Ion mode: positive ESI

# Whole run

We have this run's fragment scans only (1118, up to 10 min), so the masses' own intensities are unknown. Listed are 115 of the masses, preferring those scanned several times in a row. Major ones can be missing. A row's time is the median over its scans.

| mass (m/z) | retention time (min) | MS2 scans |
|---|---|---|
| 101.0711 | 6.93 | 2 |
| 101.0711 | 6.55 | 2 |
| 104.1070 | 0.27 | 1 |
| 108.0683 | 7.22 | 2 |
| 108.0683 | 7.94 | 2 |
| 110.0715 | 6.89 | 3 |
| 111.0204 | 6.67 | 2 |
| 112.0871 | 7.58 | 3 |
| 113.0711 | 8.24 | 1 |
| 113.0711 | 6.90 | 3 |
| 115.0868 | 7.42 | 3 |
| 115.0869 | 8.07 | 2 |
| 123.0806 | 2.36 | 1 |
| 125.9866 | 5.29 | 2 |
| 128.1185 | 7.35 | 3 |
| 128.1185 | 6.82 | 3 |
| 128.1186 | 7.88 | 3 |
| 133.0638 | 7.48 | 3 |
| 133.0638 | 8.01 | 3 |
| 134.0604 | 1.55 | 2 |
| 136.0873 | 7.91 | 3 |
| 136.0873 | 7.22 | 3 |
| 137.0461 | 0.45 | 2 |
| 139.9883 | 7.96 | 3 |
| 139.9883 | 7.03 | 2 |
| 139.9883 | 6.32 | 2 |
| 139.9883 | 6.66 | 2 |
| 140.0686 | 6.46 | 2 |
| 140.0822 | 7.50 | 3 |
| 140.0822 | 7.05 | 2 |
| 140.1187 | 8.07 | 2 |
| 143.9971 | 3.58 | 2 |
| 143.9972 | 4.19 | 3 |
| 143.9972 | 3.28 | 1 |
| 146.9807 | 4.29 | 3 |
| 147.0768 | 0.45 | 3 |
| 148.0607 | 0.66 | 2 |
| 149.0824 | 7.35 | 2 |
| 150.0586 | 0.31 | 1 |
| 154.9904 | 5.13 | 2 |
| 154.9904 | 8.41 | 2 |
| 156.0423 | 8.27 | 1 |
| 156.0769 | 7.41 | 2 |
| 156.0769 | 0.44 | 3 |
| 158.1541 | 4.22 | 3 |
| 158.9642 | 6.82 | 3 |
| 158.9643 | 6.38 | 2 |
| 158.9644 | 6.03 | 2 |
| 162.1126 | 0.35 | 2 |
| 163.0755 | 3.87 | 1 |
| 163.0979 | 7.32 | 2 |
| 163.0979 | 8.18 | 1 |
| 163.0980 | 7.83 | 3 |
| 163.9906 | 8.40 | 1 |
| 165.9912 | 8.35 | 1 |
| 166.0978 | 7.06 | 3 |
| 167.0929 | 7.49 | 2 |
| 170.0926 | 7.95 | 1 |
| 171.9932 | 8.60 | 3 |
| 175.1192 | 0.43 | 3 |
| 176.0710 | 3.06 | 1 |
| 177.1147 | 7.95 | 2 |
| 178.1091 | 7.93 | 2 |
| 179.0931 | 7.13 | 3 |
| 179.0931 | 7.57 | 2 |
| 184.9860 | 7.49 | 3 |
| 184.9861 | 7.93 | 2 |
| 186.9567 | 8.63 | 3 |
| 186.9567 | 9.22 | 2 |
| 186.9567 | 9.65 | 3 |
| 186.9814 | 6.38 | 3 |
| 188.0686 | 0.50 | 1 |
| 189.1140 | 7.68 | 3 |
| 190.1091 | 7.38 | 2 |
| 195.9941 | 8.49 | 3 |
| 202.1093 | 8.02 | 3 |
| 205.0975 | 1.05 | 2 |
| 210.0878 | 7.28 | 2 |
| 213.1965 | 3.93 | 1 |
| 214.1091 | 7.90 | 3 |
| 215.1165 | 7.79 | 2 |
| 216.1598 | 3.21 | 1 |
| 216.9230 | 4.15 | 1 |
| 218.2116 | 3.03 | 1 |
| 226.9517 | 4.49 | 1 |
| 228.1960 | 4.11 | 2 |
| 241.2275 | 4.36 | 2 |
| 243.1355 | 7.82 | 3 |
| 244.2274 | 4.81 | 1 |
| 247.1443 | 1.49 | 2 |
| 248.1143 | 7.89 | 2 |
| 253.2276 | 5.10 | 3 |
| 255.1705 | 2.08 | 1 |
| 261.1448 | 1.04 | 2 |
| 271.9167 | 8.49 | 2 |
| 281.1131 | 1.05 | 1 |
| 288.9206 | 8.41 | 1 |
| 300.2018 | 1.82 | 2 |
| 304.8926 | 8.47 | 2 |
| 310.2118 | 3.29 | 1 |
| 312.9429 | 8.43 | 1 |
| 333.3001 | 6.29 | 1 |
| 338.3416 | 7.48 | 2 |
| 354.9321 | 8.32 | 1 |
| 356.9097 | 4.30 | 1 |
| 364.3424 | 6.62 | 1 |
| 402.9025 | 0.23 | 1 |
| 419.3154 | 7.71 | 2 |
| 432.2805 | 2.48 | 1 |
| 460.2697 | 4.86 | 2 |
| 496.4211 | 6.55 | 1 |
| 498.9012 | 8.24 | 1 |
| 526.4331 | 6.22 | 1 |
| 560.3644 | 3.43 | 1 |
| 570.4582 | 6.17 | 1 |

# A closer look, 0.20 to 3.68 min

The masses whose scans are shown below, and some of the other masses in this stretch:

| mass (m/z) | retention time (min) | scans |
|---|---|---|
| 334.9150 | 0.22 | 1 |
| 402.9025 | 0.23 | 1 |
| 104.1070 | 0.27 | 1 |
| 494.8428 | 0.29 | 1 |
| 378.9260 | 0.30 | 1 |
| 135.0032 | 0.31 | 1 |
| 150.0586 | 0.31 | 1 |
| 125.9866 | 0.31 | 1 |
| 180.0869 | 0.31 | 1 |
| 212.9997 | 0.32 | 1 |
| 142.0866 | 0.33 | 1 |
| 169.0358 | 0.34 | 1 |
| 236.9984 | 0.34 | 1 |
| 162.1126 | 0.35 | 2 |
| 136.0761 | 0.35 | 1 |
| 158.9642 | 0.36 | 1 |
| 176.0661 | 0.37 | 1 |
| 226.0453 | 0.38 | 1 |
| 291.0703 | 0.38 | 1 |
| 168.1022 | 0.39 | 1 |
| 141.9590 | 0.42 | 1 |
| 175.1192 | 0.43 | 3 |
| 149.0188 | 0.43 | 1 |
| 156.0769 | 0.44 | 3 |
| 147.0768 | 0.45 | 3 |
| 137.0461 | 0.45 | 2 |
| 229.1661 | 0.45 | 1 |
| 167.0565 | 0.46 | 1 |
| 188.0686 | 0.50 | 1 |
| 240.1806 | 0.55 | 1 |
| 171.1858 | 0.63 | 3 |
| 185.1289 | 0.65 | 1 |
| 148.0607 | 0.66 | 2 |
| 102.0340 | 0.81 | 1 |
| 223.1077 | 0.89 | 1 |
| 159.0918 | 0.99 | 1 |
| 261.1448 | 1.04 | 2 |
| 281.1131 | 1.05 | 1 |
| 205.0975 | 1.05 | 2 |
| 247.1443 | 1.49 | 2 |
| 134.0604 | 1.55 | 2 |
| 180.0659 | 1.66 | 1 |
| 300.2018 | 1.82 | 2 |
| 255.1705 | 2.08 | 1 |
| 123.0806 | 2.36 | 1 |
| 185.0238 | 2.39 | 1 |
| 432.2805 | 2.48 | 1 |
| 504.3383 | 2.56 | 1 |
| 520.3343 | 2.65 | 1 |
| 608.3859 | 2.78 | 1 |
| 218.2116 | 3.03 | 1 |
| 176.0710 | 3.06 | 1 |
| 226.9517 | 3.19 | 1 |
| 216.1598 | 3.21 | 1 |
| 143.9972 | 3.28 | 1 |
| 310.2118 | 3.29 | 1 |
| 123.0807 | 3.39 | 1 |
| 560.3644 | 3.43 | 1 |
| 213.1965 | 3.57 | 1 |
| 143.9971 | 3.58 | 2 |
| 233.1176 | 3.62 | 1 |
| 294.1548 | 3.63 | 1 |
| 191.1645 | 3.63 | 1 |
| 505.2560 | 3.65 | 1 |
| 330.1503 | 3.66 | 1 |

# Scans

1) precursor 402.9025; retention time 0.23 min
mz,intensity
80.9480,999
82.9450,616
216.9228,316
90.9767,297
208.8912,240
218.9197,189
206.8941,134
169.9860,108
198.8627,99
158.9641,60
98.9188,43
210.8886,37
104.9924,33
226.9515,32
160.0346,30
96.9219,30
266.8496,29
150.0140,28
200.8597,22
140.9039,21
Likely inorganic or metal-containing ion.

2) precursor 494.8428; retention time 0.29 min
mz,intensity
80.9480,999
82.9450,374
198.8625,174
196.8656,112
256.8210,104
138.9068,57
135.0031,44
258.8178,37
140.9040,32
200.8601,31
Likely inorganic or metal-containing ion.

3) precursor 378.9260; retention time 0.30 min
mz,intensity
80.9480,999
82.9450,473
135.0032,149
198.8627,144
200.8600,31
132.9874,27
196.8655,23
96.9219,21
Likely inorganic or metal-containing ion.

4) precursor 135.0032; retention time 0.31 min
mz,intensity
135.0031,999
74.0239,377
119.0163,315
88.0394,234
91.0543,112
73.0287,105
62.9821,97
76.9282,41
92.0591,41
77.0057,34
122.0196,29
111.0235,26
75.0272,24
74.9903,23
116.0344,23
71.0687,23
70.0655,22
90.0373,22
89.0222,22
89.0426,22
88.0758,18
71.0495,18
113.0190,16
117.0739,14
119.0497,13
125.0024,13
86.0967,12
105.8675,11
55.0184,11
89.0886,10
No formula scored well. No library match.

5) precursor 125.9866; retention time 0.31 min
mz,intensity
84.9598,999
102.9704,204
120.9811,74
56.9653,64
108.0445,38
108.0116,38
Probably not a sample metabolite as such: calcium adduct ion, CaC3H4NO2+.

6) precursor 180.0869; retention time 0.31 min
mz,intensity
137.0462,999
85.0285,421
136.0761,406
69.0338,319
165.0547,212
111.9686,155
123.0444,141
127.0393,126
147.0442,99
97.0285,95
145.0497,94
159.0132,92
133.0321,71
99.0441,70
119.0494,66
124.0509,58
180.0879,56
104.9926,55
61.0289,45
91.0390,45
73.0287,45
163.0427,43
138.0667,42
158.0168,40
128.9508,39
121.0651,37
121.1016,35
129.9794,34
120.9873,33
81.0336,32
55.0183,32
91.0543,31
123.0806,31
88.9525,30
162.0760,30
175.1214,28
Best ion formula, uncertain: C6H14NO5+. This scan alone may not settle the call. Some main peaks are unassigned, so the spectrum may be mixed.

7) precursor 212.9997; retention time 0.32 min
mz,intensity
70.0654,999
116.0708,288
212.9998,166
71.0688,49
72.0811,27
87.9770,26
Likely inorganic or metal-containing ion. This scan alone may not settle the call.

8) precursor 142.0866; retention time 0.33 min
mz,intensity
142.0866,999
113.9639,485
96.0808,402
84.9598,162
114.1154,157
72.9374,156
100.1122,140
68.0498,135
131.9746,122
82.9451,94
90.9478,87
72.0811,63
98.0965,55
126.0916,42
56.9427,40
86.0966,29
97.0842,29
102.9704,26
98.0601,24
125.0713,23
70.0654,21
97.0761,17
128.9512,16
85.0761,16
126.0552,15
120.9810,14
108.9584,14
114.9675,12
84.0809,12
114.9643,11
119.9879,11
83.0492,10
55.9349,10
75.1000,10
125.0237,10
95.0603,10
Best ion formula, uncertain: C7H12NO2+. May be an in-source fragment.

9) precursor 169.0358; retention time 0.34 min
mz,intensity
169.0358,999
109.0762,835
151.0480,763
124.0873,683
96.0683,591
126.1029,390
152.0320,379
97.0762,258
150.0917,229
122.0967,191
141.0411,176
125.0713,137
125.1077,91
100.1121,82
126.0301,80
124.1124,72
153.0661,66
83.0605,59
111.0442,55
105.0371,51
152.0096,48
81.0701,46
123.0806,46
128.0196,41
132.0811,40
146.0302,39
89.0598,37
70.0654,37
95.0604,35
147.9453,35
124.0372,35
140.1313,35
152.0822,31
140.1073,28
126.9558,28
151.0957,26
The ion is C5H5N4O3+. Some main peaks are unassigned, so the spectrum may be mixed.

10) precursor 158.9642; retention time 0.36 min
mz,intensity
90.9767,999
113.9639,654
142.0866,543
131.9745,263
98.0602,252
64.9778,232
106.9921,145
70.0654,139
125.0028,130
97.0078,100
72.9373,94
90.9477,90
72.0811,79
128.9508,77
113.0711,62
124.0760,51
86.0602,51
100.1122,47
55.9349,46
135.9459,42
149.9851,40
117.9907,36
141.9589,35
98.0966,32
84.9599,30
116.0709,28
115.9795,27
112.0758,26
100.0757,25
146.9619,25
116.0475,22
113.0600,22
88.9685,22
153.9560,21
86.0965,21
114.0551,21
Likely salt cluster ion.

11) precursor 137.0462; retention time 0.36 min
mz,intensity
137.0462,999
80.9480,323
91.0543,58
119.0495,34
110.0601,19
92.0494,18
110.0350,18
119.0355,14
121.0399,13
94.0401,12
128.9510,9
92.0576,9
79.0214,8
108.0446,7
The ion is C5H5N4O+.

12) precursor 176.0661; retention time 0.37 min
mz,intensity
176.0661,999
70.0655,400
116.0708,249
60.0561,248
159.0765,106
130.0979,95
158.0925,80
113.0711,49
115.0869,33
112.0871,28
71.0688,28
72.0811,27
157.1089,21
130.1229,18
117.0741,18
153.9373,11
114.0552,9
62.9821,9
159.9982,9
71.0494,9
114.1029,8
Best ion formula, uncertain: C5H10N3O4+. This scan alone may not settle the call.
Structure candidates for C5H9N3O4 [M+H]+, most likely first: Guanidinosuccinate, N=C(N)NC(CC(=O)O)C(=O)O: 0.43; none of these: 0.57
Peak assignments: 176.0661 C5H10N3O4+ precursor; 72.0811 C4H10N+; 70.0655 C4H8N+

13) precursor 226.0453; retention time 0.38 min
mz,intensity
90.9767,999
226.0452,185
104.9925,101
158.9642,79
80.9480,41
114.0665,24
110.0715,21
Likely inorganic or metal-containing ion.

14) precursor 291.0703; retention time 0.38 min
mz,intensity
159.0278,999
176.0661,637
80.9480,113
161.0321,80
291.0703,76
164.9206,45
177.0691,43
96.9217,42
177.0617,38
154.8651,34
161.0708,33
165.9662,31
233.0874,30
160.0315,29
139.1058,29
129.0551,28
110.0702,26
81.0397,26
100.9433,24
Likely Inosine, O=c1nc[nH]c2c1ncn2C1OC(CO)C(O)C1O (C10H12N4O5, [M+Na]+). Likely class: Purine nucleosides.
Structure candidates for C10H12N4O5 [M+Na]+, most likely first: Inosine, O=c1nc[nH]c2c1ncn2C1OC(CO)C(O)C1O: 0.81; Allopurinol riboside, OCC1OC(n2ncc3c(O)ncnc32)C(O)C1O: 0.03; none of these: 0.16
Peak assignments: 291.0703 C10H12N4NaO5+ precursor; 176.0661 C5H10N3O4+; 159.0278 C5H4N4NaO+

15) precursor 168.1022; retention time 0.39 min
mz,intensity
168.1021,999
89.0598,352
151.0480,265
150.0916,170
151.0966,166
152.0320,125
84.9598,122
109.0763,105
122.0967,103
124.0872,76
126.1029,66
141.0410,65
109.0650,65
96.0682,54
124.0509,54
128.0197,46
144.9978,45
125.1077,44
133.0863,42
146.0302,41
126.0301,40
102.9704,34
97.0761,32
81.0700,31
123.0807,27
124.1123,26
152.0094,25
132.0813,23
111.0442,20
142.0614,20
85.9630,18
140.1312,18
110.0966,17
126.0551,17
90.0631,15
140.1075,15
The ion is C9H14NO2+.

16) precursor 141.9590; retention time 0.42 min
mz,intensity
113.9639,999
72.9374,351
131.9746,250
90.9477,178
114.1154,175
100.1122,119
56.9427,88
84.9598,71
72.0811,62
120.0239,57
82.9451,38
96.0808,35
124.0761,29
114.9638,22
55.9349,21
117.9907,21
Likely inorganic or metal-containing ion.

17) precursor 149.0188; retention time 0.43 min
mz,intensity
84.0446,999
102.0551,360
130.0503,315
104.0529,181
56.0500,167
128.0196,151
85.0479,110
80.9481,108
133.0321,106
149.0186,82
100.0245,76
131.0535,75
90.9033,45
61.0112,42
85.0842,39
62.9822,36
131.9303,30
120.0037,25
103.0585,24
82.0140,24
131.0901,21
No formula scored well. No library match.

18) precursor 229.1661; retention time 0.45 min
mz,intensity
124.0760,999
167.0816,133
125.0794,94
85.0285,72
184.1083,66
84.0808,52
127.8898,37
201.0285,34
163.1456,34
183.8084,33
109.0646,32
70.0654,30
Fragments with one fitting formula: 124.0760 C7H10NO+, 84.0808 C5H10N+. Candidate ion formulas, none certain: C10H21N4O2+ 0.33. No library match.

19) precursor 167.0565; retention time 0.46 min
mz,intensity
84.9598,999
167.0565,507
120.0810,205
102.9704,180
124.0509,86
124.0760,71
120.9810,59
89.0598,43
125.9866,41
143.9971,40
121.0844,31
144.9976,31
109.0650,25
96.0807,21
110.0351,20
C6H7N4O2+; most likely C6H6N4O2 as [M+H]+. No structure assigned. Some main peaks are unassigned, so the spectrum may be mixed.

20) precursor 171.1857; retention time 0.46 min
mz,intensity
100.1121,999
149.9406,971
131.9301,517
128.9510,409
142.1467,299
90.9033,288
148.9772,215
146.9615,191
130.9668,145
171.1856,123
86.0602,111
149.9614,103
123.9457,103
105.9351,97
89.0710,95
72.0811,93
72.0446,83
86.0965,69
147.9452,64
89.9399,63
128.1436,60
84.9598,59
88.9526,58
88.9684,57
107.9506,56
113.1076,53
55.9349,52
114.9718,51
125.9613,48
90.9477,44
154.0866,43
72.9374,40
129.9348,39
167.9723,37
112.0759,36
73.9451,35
C10H23N2+; most likely C10H22N2 as [M+H]+. No structure assigned. Some main peaks are unassigned, so the spectrum may be mixed.

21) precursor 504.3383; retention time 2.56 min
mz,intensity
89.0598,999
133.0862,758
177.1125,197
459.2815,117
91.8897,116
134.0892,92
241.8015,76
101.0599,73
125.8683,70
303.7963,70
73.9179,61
[M+NH4]+ of C22H46O11; best candidate, uncertain: CCOCCOCCOCCOCCOCCOCCOCCOCCOCCOCCO. Likely class: Organooxygen compounds.
Structure candidates for C22H46O11 [M+NH4]+, most likely first: CCOCCOCCOCCOCCOCCOCCOCCOCCOCCOCCO: 0.61; OCCOCCOCCOCCOCCCCOCCOCCOCCOCCOCCO: 0.03; none of these: 0.36
Peak assignments: 459.2815 C20H43O11+; 177.1125 C8H17O4+; 133.0862 C6H13O3+; 101.0599 C5H9O2+; 89.0598 C4H9O2+

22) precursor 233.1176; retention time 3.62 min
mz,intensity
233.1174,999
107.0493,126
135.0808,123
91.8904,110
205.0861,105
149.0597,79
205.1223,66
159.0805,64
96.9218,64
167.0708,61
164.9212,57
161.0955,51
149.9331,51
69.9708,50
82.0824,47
Best ion formula, uncertain: C14H17O3+.
Peak assignments: 233.1174 C14H17O3+ precursor; 205.1223 C13H17O2+; 205.0861 C12H13O3+; 167.0708 C9H11O3+; 161.0955 C11H13O+; 159.0805 C11H11O+; 149.0597 C9H9O2+; 135.0808 C9H11O+; 107.0493 C7H7O+

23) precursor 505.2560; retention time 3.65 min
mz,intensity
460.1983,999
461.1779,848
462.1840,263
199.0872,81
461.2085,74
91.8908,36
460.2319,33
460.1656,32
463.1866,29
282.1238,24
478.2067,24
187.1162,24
Best ion formula, uncertain: C27H33N6O4+. Some main peaks are unassigned, so the spectrum may be mixed.

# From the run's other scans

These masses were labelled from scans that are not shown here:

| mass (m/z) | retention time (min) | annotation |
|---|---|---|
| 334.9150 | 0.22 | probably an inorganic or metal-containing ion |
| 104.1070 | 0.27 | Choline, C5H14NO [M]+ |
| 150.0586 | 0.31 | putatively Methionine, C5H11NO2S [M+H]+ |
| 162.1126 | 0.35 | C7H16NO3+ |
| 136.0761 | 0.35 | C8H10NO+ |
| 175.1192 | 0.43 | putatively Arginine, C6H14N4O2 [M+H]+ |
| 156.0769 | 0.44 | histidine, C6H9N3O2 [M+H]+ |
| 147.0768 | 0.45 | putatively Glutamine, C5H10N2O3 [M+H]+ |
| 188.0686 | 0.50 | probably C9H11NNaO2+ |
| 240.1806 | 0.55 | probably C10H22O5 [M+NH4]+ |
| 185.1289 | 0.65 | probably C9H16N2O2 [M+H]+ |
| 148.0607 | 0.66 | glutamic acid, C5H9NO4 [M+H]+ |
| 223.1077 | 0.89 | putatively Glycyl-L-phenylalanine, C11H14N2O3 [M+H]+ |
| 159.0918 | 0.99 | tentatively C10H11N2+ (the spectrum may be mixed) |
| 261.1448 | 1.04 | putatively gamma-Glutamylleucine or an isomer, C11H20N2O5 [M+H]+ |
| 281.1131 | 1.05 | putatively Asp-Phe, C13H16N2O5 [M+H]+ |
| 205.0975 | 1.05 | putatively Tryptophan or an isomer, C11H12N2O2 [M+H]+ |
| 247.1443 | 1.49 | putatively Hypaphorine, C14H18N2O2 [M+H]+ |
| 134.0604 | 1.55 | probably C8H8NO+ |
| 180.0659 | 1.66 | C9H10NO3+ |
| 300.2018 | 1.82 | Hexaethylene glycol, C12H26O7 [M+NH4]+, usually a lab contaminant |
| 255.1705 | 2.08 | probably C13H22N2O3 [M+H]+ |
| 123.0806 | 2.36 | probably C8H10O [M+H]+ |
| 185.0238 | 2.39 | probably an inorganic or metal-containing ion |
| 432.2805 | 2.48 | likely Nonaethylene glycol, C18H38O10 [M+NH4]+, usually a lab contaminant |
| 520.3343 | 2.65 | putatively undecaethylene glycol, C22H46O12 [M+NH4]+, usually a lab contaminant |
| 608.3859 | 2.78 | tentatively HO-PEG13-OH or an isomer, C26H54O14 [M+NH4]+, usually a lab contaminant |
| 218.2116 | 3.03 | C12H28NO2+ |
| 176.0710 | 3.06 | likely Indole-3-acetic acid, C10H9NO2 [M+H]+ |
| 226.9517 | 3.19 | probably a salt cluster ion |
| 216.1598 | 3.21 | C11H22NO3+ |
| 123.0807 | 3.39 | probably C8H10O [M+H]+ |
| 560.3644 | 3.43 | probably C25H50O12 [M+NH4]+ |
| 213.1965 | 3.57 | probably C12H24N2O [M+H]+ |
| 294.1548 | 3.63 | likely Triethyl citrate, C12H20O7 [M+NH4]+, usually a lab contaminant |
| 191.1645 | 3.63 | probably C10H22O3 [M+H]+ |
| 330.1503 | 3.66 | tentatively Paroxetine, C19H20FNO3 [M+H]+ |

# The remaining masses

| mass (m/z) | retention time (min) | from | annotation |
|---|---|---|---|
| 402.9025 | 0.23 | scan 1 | probably an inorganic or metal-containing ion |
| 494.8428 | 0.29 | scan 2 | probably an inorganic or metal-containing ion |
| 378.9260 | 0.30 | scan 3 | probably an inorganic or metal-containing ion |
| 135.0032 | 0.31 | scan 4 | unassigned |
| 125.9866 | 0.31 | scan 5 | probably a calcium adduct ion |
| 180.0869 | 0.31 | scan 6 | tentatively C6H14NO5+ (the spectrum may be mixed) |
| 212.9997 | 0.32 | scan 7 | probably an inorganic or metal-containing ion |
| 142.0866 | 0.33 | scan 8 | tentatively C7H12NO2+ |
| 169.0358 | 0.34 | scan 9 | probably C5H5N4O3+ (the spectrum may be mixed) |
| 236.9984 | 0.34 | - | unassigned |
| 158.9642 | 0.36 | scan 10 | probably a salt cluster ion |
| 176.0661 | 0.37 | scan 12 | tentatively C5H10N3O4+ |
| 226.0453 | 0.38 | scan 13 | probably an inorganic or metal-containing ion |
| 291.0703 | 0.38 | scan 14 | likely Inosine, C10H12N4O5 [M+Na]+ |
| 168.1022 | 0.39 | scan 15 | probably C9H14NO2+ |
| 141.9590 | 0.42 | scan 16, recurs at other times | probably an inorganic or metal-containing ion (perhaps background, or a peak's tail) |
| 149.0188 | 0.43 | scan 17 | unassigned |
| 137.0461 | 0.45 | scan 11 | probably C5H5N4O+ |
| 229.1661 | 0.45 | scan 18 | unassigned |
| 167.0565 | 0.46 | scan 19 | probably C6H6N4O2 [M+H]+ (the spectrum may be mixed) |
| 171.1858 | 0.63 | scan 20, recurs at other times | probably C10H22N2 [M+H]+ (the spectrum may be mixed) (perhaps background, or a peak's tail) |
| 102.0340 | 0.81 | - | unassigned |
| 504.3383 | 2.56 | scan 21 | tentatively CCOCCOCCOCCOCCOCCOCCOCCOCCOCCOCCO, C22H46O11 [M+NH4]+, usually a lab contaminant |
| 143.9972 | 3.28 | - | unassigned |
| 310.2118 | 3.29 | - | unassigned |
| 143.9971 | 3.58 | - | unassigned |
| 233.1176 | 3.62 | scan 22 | tentatively C14H17O3+ |
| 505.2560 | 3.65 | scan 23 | tentatively C27H33N6O4+ (the spectrum may be mixed) |